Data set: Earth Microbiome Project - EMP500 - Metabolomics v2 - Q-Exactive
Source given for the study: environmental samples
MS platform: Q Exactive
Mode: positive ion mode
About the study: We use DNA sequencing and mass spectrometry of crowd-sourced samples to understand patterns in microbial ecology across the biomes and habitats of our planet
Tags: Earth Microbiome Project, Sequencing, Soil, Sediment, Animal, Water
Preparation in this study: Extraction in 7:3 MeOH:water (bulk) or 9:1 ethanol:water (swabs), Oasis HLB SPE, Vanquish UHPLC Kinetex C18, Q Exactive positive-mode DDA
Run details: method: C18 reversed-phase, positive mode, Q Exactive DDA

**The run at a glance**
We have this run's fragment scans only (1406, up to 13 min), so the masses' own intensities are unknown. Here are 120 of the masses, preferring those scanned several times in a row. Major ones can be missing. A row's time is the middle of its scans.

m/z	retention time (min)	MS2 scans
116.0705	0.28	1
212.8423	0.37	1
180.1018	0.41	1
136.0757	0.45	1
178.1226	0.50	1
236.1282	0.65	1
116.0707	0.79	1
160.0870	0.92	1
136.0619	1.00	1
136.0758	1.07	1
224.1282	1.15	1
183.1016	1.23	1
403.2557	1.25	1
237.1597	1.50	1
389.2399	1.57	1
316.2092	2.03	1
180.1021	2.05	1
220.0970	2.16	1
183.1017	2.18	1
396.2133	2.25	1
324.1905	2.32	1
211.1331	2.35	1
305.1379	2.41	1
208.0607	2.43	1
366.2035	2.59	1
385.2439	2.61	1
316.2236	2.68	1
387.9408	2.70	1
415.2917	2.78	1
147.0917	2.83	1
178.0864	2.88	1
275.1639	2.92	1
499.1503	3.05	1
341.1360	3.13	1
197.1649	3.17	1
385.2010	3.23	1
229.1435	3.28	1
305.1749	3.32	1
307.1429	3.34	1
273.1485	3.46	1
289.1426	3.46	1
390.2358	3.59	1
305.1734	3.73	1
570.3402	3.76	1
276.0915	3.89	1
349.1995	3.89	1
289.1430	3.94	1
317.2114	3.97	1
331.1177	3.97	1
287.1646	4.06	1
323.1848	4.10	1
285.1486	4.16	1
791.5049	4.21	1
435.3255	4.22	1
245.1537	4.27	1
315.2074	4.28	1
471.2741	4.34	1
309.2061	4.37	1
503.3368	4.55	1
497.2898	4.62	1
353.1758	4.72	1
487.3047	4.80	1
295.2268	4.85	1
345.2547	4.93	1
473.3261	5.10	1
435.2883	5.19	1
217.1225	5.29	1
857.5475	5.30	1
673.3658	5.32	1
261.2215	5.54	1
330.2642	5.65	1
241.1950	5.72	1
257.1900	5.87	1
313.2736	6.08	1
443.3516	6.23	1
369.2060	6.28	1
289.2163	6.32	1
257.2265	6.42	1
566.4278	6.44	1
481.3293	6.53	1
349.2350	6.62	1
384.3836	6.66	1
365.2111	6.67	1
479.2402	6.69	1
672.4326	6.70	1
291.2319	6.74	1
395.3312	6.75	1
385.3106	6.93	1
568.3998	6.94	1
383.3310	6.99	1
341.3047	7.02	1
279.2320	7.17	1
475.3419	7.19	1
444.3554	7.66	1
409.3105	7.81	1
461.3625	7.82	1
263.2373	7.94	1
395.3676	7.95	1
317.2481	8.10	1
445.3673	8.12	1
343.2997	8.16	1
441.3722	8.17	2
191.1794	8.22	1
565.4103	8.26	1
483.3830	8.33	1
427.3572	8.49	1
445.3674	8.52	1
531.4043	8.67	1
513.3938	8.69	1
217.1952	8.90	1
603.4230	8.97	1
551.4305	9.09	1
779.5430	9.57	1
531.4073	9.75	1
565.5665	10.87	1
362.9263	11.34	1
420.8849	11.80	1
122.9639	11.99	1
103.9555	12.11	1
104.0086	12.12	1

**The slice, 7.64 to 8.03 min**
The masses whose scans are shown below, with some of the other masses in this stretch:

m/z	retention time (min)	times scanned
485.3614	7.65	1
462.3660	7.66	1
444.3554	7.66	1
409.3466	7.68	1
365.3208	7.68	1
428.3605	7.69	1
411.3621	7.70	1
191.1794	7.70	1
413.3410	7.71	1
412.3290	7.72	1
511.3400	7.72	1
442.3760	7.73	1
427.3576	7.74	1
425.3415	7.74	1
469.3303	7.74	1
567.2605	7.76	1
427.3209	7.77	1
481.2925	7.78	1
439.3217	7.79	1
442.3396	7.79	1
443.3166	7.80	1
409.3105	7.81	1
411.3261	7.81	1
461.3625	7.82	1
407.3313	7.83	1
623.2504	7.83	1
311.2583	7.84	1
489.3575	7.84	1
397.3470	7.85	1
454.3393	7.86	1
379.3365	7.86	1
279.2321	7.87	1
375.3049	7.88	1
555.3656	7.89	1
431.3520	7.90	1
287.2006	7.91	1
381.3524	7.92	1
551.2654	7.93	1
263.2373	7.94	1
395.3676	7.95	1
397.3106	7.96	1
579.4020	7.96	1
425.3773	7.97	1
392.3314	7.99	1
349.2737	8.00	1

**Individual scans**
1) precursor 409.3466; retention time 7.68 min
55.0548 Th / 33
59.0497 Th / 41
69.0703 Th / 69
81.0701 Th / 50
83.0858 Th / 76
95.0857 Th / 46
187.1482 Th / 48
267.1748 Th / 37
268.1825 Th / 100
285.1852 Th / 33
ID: Best ion formula, uncertain: C29H45O+.
Fragment ions:
- 55.0548 C4H7+
- 59.0497 C3H7O+
- 69.0703 C5H9+
- 81.0701 C6H9+
- 83.0858 C6H11+
- 95.0857 C7H11+
- 187.1482 C14H19+
- 267.1748 C19H23O+
- 268.1825 C19H24O+•

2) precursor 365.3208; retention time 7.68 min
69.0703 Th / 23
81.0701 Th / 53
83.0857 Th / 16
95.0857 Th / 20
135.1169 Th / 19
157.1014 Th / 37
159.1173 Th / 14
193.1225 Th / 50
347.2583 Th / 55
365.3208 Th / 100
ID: Likely formula C27H44O2 ([M+H-2H2O]+, ion C27H41+). Likely class: Steroids and steroid derivatives. A better scan would help confirm this.
Fragment ions:
- 69.0703 C5H9+
- 81.0701 C6H9+
- 83.0857 C6H11+
- 95.0857 C7H11+
- 157.1014 C12H13+
- 365.3208 C27H41+ (precursor)

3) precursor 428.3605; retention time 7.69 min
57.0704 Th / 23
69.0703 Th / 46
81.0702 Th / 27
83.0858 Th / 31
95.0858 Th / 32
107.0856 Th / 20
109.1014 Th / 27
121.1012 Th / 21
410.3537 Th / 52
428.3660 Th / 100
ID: The ion is C29H47O2+. Likely class: Steroids and steroid derivatives. The selected precursor is its M+1 isotope peak.

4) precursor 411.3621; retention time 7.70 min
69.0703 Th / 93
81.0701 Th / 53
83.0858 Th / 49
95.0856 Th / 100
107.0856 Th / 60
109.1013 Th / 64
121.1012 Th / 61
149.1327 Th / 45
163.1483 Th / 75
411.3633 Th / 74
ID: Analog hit: Dipterocarpol | CC(C)=CCCC(C)(O)C1CCC2(C)C1CCC1C3(C)CCC(=O)C(C)(C)C3CCC12C | [M+H-H2O]+ | delta -14.0157 | -CH2. 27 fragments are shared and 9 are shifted. That gives C29H47O+. The link is tentative.
Fragment ions:
- 69.0703 C5H9+
- 81.0701 C6H9+
- 83.0858 C6H11+
- 95.0856 C7H11+
- 107.0856 C8H11+
- 109.1013 C8H13+
- 149.1327 C11H17+
- 163.1483 C12H19+
- 411.3633 C29H47O+ (precursor)

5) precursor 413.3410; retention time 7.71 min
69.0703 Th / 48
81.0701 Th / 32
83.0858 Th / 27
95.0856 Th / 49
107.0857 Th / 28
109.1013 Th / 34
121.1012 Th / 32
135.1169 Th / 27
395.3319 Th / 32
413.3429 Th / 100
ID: Best ion formula, uncertain: C28H45O2+.
Fragment ions:
- 69.0703 C5H9+
- 81.0701 C6H9+
- 83.0858 C6H11+
- 95.0856 C7H11+
- 107.0857 C8H11+
- 109.1013 C8H13+
- 395.3319 C28H43O+
- 413.3429 C28H45O2+ (precursor)

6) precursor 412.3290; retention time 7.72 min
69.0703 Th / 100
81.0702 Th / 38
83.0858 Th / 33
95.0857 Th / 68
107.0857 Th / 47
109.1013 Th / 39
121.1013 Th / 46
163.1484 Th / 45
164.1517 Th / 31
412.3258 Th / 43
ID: The ion is C28H43O2+. The selected precursor is its M+1 isotope peak.

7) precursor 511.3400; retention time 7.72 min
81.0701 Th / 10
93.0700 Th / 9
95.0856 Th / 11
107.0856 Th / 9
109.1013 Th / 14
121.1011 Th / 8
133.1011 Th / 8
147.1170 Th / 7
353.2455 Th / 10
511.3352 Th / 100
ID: Ranked ion formulas (unconfirmed): C30H48NaO5+ 0.17. Small ions: 109.1013 C8H13+, 107.0856 C8H11+, 95.0856 C7H11+, 93.0700 C7H9+, 81.0701 C6H9+.

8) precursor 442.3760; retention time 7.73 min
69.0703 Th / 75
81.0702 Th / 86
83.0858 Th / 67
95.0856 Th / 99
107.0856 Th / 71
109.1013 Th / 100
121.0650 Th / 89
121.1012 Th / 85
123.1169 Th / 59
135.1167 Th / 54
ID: The ion is C30H49O2+. Likely class: Prenol lipids. The selected precursor is its M+1 isotope peak.

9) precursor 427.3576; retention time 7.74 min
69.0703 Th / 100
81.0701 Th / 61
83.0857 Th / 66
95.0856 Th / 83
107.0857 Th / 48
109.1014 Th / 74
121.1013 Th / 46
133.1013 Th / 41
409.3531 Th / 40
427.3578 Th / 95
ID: The ion is C29H47O2+. Likely class: Steroids and steroid derivatives.
Structure candidates for C29H46O2 [M+H]+, most likely first:
- CCC(CCC(C)C1CCC2(C)C1CCC1C2CC(=O)C2=CC(=O)CCC21C)C(C)C 7%
- CCC(CCC(C)C1CCC2C3=CC(=O)C4CC(=O)CCC4(C)C3CCC21C)C(C)C (in silico) 6%
- other 87%
Fragment ions:
- 69.0703 C5H9+
- 81.0701 C6H9+
- 83.0857 C6H11+
- 95.0856 C7H11+
- 107.0857 C8H11+
- 109.1014 C8H13+
- 427.3578 C29H47O2+ (precursor)

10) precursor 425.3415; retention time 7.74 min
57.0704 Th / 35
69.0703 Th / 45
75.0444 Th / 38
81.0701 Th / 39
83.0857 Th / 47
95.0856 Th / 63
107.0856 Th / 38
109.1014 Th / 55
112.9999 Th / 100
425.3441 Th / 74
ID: Small ions: 109.1014 C8H13+, 107.0856 C8H11+, 95.0856 C7H11+, 83.0857 C6H11+, 81.0701 C6H9+, 75.0444 C3H7O2+, 69.0703 C5H9+, 57.0704 C4H9+.

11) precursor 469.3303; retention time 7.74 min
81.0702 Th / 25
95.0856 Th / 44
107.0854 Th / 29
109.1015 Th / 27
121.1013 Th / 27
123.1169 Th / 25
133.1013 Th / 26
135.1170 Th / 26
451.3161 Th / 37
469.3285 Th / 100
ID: Small ions: 109.1015 C8H13+, 107.0854 C8H11+, 95.0856 C7H11+, 81.0702 C6H9+.

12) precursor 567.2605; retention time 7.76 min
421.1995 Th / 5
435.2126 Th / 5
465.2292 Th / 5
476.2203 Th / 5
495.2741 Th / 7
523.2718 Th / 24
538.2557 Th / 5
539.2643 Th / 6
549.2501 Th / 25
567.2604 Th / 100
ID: Likely formula C33H34N4O5 ([M+H]+, ion C33H35N4O5+). Likely class: Tetrapyrroles and derivatives.
Structure candidates for C33H34N4O5 [M+H]+, most likely first:
- C=Cc1c2[nH]c(c1C)C=C1NC(=C3c4[nH]c(c(C)c4C(=O)C3C(=O)O)C=c3[nH]c(c(C)c3C)=C2)C(CCC(=O)O)C1C 8%
- C=CC1=c2cc(C)c([nH]2)=Cc2[nH]c(c(CCC(=O)O)c2C)C=c2[nH]c(c(C)c2CCC(=O)O)=C(C=O)c2cc(C)c1[nH]2 4%
- other 88%
Fragment ions:
- 421.1995 C24H27N3O4+•
- 465.2292 C29H29N4O2+
- 476.2203 C30H28N4O2+•
- 495.2741 C31H35N4O2+
- 523.2718 C32H35N4O3+
- 539.2643 C32H35N4O4+
- 549.2501 C33H33N4O4+
- 567.2604 C33H35N4O5+ (precursor)

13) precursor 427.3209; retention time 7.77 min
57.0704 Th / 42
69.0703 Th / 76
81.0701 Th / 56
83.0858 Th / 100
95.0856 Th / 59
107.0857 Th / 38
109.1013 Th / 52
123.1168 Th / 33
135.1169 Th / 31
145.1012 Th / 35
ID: The ion is C28H43O3+. Likely class: Steroids and steroid derivatives.
Fragment ions:
- 57.0704 C4H9+
- 69.0703 C5H9+
- 81.0701 C6H9+
- 83.0858 C6H11+
- 95.0856 C7H11+
- 107.0857 C8H11+
- 109.1013 C8H13+

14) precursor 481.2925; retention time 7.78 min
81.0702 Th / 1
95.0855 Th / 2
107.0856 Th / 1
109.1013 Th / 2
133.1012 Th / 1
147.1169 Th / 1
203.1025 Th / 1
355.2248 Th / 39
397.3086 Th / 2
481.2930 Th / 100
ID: Likely formula C28H42O5 ([M+Na]+, ion C28H42NaO5+).
Fragment ions:
- 95.0855 C7H11+
- 355.2248 C21H32NaO3+
- 397.3086 C25H42NaO2+
- 481.2930 C28H42NaO5+ (precursor)

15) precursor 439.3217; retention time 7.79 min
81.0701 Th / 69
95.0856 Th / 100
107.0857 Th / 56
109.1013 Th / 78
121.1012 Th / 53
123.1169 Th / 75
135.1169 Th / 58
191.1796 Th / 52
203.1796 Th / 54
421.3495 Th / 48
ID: The ion is C29H43O3+.
Fragment ions:
- 81.0701 C6H9+
- 95.0856 C7H11+
- 107.0857 C8H11+
- 109.1013 C8H13+
- 191.1796 C14H23+
- 203.1796 C15H23+

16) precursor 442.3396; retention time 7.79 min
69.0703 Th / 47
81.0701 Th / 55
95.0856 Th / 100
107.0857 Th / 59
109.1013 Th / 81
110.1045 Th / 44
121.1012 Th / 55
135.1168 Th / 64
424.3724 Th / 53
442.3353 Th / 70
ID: Best ion formula, uncertain: C29H45O3+. The selected precursor is its M+1 isotope peak.

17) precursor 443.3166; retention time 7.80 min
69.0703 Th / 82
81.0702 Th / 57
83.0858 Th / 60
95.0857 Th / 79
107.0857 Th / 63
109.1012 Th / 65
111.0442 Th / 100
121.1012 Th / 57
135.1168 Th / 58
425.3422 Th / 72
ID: The ion is C28H43O4+. A better scan would help confirm this.
Fragment ions:
- 69.0703 C5H9+
- 81.0702 C6H9+
- 83.0858 C6H11+
- 95.0857 C7H11+
- 107.0857 C8H11+
- 109.1012 C8H13+
- 111.0442 C6H7O2+

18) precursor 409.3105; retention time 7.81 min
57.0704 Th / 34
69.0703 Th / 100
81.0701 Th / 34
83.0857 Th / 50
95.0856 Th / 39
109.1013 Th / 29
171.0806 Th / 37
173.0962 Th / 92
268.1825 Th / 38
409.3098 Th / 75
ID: Best ion formula, uncertain: C28H41O2+.
Fragment ions:
- 57.0704 C4H9+
- 69.0703 C5H9+
- 81.0701 C6H9+
- 83.0857 C6H11+
- 95.0856 C7H11+
- 109.1013 C8H13+
- 171.0806 C12H11O+
- 173.0962 C12H13O+
- 268.1825 C19H24O+•
- 409.3098 C28H41O2+ (precursor)

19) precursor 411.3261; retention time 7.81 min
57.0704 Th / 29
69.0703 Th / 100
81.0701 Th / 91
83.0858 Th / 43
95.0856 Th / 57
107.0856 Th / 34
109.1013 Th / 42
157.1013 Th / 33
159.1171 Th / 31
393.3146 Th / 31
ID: The ion is C28H43O2+.
Fragment ions:
- 57.0704 C4H9+
- 69.0703 C5H9+
- 81.0701 C6H9+
- 83.0858 C6H11+
- 95.0856 C7H11+
- 107.0856 C8H11+
- 109.1013 C8H13+
- 157.1013 C12H13+
- 393.3146 C28H41O+

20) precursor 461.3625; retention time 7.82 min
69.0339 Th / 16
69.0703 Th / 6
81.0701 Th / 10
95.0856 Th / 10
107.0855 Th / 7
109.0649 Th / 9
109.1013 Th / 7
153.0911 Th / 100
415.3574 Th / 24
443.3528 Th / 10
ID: The ion is C29H49O4+.
Fragment ions:
- 69.0339 C4H5O+
- 69.0703 C5H9+
- 81.0701 C6H9+
- 95.0856 C7H11+
- 107.0855 C8H11+
- 109.0649 C7H9O+
- 109.1013 C8H13+
- 153.0911 C9H13O2+
- 415.3574 C28H47O2+
- 443.3528 C29H47O3+

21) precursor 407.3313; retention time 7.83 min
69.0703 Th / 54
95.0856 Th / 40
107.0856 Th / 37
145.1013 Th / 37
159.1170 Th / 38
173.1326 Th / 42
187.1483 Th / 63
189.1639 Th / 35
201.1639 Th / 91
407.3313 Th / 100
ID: The ion is C29H43O+.
Fragment ions:
- 69.0703 C5H9+
- 95.0856 C7H11+
- 107.0856 C8H11+
- 187.1483 C14H19+
- 189.1639 C14H21+
- 201.1639 C15H21+
- 407.3313 C29H43O+ (precursor)

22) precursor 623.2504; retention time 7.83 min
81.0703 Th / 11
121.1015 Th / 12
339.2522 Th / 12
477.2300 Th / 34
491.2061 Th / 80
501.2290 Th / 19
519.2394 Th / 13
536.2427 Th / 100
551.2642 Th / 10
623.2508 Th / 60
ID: Ranked ion formulas (unconfirmed): C35H35N4O7+ 0.10. Small ions: 81.0703 C6H9+.

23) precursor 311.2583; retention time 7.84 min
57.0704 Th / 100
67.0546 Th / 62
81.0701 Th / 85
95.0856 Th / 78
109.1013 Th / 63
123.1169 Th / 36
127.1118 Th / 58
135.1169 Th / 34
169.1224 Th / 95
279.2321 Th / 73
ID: The ion is C19H35O3+. Likely class: Fatty Acyls.
Fragment ions:
- 57.0704 C4H9+
- 67.0546 C5H7+
- 81.0701 C6H9+
- 95.0856 C7H11+
- 109.1013 C8H13+
- 127.1118 C8H15O+
- 169.1224 C10H17O2+
- 279.2321 C18H31O2+

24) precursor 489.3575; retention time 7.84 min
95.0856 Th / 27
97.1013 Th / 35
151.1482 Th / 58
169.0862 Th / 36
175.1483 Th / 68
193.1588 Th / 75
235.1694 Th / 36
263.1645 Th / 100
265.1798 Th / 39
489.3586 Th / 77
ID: The ion is C30H49O5+.
Fragment ions:
- 95.0856 C7H11+
- 97.1013 C7H13+
- 151.1482 C11H19+
- 169.0862 C9H13O3+
- 175.1483 C13H19+
- 193.1588 C13H21O+
- 235.1694 C15H23O2+
- 263.1645 C16H23O3+
- 265.1798 C16H25O3+
- 489.3586 C30H49O5+ (precursor)

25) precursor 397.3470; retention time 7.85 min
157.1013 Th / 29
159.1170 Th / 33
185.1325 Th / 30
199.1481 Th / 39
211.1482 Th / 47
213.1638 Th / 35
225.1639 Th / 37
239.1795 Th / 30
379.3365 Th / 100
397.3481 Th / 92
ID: The ion is C28H45O+. Likely class: Steroids and steroid derivatives.
Fragment ions:
- 157.1013 C12H13+
- 185.1325 C14H17+
- 199.1481 C15H19+
- 211.1482 C16H19+
- 213.1638 C16H21+
- 225.1639 C17H21+
- 239.1795 C18H23+
- 379.3365 C28H43+
- 397.3481 C28H45O+ (precursor)

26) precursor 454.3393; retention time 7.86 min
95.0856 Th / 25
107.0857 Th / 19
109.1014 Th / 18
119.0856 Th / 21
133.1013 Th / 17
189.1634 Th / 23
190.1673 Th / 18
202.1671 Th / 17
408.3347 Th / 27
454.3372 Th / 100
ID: The ion is C30H45O3+. The selected precursor is its M+1 isotope peak.

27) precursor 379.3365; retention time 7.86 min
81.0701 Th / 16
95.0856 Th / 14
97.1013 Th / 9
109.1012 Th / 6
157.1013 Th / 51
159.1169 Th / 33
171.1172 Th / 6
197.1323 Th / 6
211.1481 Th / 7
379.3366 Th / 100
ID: The ion is C28H43+.
Structure candidates, most likely first:
- Cc1c2c(cc3c1CCC1(C)C3CCC1C(C)CCC(C)C(C)C)CC(O)CC2 as [M+H-H2O]+ 11%
- CC(C)C(C)CCC(C)C1CCC2C3=C(CCC21C)C1(C)CCC(O)CC1=CC3O as [M+H-2H2O]+ (in silico) 5%
- other 84%
Fragment ions:
- 81.0701 C6H9+
- 95.0856 C7H11+
- 97.1013 C7H13+
- 109.1012 C8H13+
- 157.1013 C12H13+
- 171.1172 C13H15+
- 197.1323 C15H17+
- 211.1481 C16H19+
- 379.3366 C28H43+ (precursor)

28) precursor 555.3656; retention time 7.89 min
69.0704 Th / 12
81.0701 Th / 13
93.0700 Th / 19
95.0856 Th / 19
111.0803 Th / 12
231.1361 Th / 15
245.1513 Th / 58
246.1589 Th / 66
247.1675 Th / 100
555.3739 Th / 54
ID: Ranked ion formulas (unconfirmed): C32H52NaO6+ 0.13. Small ions: 111.0803 C7H11O+, 95.0856 C7H11+, 93.0700 C7H9+, 81.0701 C6H9+, 69.0704 C5H9+.

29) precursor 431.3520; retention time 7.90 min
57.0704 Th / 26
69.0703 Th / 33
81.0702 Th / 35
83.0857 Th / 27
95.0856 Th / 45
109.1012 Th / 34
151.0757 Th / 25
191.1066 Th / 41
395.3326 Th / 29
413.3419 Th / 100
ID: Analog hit: cholestan-6-oxo-3,5-diol (LMST01010126) | CC(C)CCCC(C)C1CCC2C3CC(=O)C4(O)CC(O)CCC4(C)C3CCC12C | [M+H-H2O]+ | delta +30.0106 | +CH2O. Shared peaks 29, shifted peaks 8. Ion formula C28H47O3+. Treat the relationship as a lead only.
Fragment ions:
- 57.0704 C4H9+
- 69.0703 C5H9+
- 81.0702 C6H9+
- 83.0857 C6H11+
- 95.0856 C7H11+
- 109.1012 C8H13+
- 151.0757 C9H11O2+
- 413.3419 C28H45O2+

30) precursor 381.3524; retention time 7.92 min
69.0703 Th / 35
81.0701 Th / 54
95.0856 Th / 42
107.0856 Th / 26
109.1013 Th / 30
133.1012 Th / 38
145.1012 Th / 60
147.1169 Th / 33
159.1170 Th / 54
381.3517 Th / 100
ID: Likely formula C28H48O2 ([M+H-2H2O]+, ion C28H45+).
Fragment ions:
- 69.0703 C5H9+
- 81.0701 C6H9+
- 95.0856 C7H11+
- 107.0856 C8H11+
- 109.1013 C8H13+
- 381.3517 C28H45+ (precursor)

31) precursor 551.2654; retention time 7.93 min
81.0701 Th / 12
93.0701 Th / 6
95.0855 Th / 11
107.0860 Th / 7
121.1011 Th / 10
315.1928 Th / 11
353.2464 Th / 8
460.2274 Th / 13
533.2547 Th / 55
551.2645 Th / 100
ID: Best ion formula, uncertain: C33H35N4O4+. This ion alone may not settle the call.
Fragment ions:
- 81.0701 C6H9+
- 93.0701 C7H9+
- 95.0855 C7H11+
- 107.0860 C8H11+
- 460.2274 C32H30NO2+
- 533.2547 C33H33N4O3+
- 551.2645 C33H35N4O4+ (precursor)

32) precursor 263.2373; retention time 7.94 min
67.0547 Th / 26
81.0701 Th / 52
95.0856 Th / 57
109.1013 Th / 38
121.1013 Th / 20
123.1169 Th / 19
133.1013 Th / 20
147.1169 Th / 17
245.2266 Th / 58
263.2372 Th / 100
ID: The ion is C18H31O+. Likely class: Fatty Acyls.
Fragment ions:
- 67.0547 C5H7+
- 81.0701 C6H9+
- 95.0856 C7H11+
- 109.1013 C8H13+
- 245.2266 C18H29+
- 263.2372 C18H31O+ (precursor)

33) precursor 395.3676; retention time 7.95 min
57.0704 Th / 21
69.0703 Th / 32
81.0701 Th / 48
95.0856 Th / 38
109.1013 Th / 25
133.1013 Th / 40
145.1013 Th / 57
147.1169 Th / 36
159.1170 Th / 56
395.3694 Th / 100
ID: The ion is C29H47+. Likely class: Steroids and steroid derivatives.
Fragment ions:
- 57.0704 C4H9+
- 69.0703 C5H9+
- 81.0701 C6H9+
- 95.0856 C7H11+
- 109.1013 C8H13+
- 395.3694 C29H47+ (precursor)

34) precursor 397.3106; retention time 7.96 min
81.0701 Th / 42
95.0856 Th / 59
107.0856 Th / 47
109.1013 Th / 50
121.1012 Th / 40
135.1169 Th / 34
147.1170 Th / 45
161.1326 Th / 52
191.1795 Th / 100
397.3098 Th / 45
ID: The ion is C27H41O2+.
Fragment ions:
- 81.0701 C6H9+
- 95.0856 C7H11+
- 107.0856 C8H11+
- 109.1013 C8H13+
- 191.1795 C14H23+
- 397.3098 C27H41O2+ (precursor)

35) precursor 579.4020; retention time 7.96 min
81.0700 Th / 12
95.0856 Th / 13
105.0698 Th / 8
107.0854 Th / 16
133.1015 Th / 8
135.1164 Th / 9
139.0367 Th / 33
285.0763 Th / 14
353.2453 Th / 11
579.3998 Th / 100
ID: Ranked ion formulas (unconfirmed): C35H56NaO5+ 0.12. Small ions: 107.0854 C8H11+, 105.0698 C8H9+, 95.0856 C7H11+, 81.0700 C6H9+.

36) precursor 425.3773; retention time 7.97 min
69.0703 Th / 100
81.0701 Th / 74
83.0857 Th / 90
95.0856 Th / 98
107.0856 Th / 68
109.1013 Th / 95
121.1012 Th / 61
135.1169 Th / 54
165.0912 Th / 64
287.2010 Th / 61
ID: The ion is C30H49O+. Likely class: Steroids and steroid derivatives.
Fragment ions:
- 69.0703 C5H9+
- 81.0701 C6H9+
- 83.0857 C6H11+
- 95.0856 C7H11+
- 107.0856 C8H11+
- 109.1013 C8H13+

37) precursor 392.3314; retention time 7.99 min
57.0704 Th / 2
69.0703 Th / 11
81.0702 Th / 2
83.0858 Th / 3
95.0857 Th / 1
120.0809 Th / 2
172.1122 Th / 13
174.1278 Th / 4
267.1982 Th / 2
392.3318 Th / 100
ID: Best ion formula, uncertain: C28H42N+. This ion alone may not settle the call.
Fragment ions:
- 57.0704 C4H9+
- 69.0703 C5H9+
- 81.0702 C6H9+
- 83.0858 C6H11+
- 95.0857 C7H11+
- 120.0809 C8H10N+
- 172.1122 C12H14N+
- 174.1278 C12H16N+
- 267.1982 C19H25N+•
- 392.3318 C28H42N+ (precursor)

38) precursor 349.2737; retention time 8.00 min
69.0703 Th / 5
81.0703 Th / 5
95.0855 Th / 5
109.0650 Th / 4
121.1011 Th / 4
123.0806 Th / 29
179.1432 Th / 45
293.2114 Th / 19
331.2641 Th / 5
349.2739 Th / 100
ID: Likely formula C22H36O3 ([M+H]+, ion C22H37O3+).
Structure candidates for C22H36O3 [M+H]+, most likely first:
- 12,15-Epoxy-13,14-dimethyleicosa-10,12,14-trienoic acid, CCCCCc1oc(C=CCCCCCCCCC(=O)O)c(C)c1C 38%
- other 62%
Fragment ions:
- 69.0703 C5H9+
- 81.0703 C6H9+
- 95.0855 C7H11+
- 109.0650 C7H9O+
- 123.0806 C8H11O+
- 179.1432 C12H19O+
- 293.2114 C18H29O3+
- 331.2641 C22H35O2+
- 349.2739 C22H37O3+ (precursor)

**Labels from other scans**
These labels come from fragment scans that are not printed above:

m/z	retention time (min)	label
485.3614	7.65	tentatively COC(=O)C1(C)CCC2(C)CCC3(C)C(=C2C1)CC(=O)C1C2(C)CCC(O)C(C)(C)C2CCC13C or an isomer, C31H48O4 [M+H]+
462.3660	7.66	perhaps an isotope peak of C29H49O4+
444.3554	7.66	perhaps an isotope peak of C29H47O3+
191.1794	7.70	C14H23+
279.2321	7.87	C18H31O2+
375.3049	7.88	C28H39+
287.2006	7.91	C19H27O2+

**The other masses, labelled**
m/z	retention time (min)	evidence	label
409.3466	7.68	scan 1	tentatively C29H45O+
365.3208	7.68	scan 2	probably C27H44O2 [M+H-2H2O]+
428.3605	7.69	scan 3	perhaps an isotope peak of C29H47O2+
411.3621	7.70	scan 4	C29H47O+
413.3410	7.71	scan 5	tentatively C28H45O2+
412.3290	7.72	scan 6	perhaps an isotope peak of C28H43O2+
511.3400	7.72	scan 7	unassigned
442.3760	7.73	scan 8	perhaps an isotope peak of C30H49O2+
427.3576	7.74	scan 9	C29H47O2+
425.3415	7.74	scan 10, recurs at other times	unassigned (perhaps background, or a peak's tail)
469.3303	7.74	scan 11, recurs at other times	unassigned (perhaps background, or a peak's tail)
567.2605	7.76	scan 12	probably C33H34N4O5 [M+H]+
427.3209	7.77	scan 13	C28H43O3+
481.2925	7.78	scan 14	probably C28H42O5 [M+Na]+
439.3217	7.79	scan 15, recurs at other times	C29H43O3+ (perhaps background, or a peak's tail)
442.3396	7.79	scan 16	perhaps an isotope peak of C29H45O3+
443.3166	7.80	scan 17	probably C28H43O4+
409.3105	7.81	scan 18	tentatively C28H41O2+
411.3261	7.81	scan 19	C28H43O2+
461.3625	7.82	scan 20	C29H49O4+
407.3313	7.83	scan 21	C29H43O+
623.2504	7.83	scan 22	unassigned
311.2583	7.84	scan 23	C19H35O3+
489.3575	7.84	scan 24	C30H49O5+
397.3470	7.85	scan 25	C28H45O+
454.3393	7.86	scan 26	perhaps an isotope peak of C30H45O3+
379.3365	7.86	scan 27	C28H43+
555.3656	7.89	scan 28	unassigned
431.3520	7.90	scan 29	C28H47O3+
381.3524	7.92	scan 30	probably C28H48O2 [M+H-2H2O]+
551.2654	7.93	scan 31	tentatively C33H35N4O4+
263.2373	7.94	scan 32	C18H31O+
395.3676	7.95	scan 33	C29H47+
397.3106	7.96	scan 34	C27H41O2+
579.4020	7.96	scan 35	unassigned
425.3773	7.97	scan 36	C30H49O+
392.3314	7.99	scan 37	tentatively C28H42N+
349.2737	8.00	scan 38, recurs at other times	probably C22H36O3 [M+H]+ (perhaps background, or a peak's tail)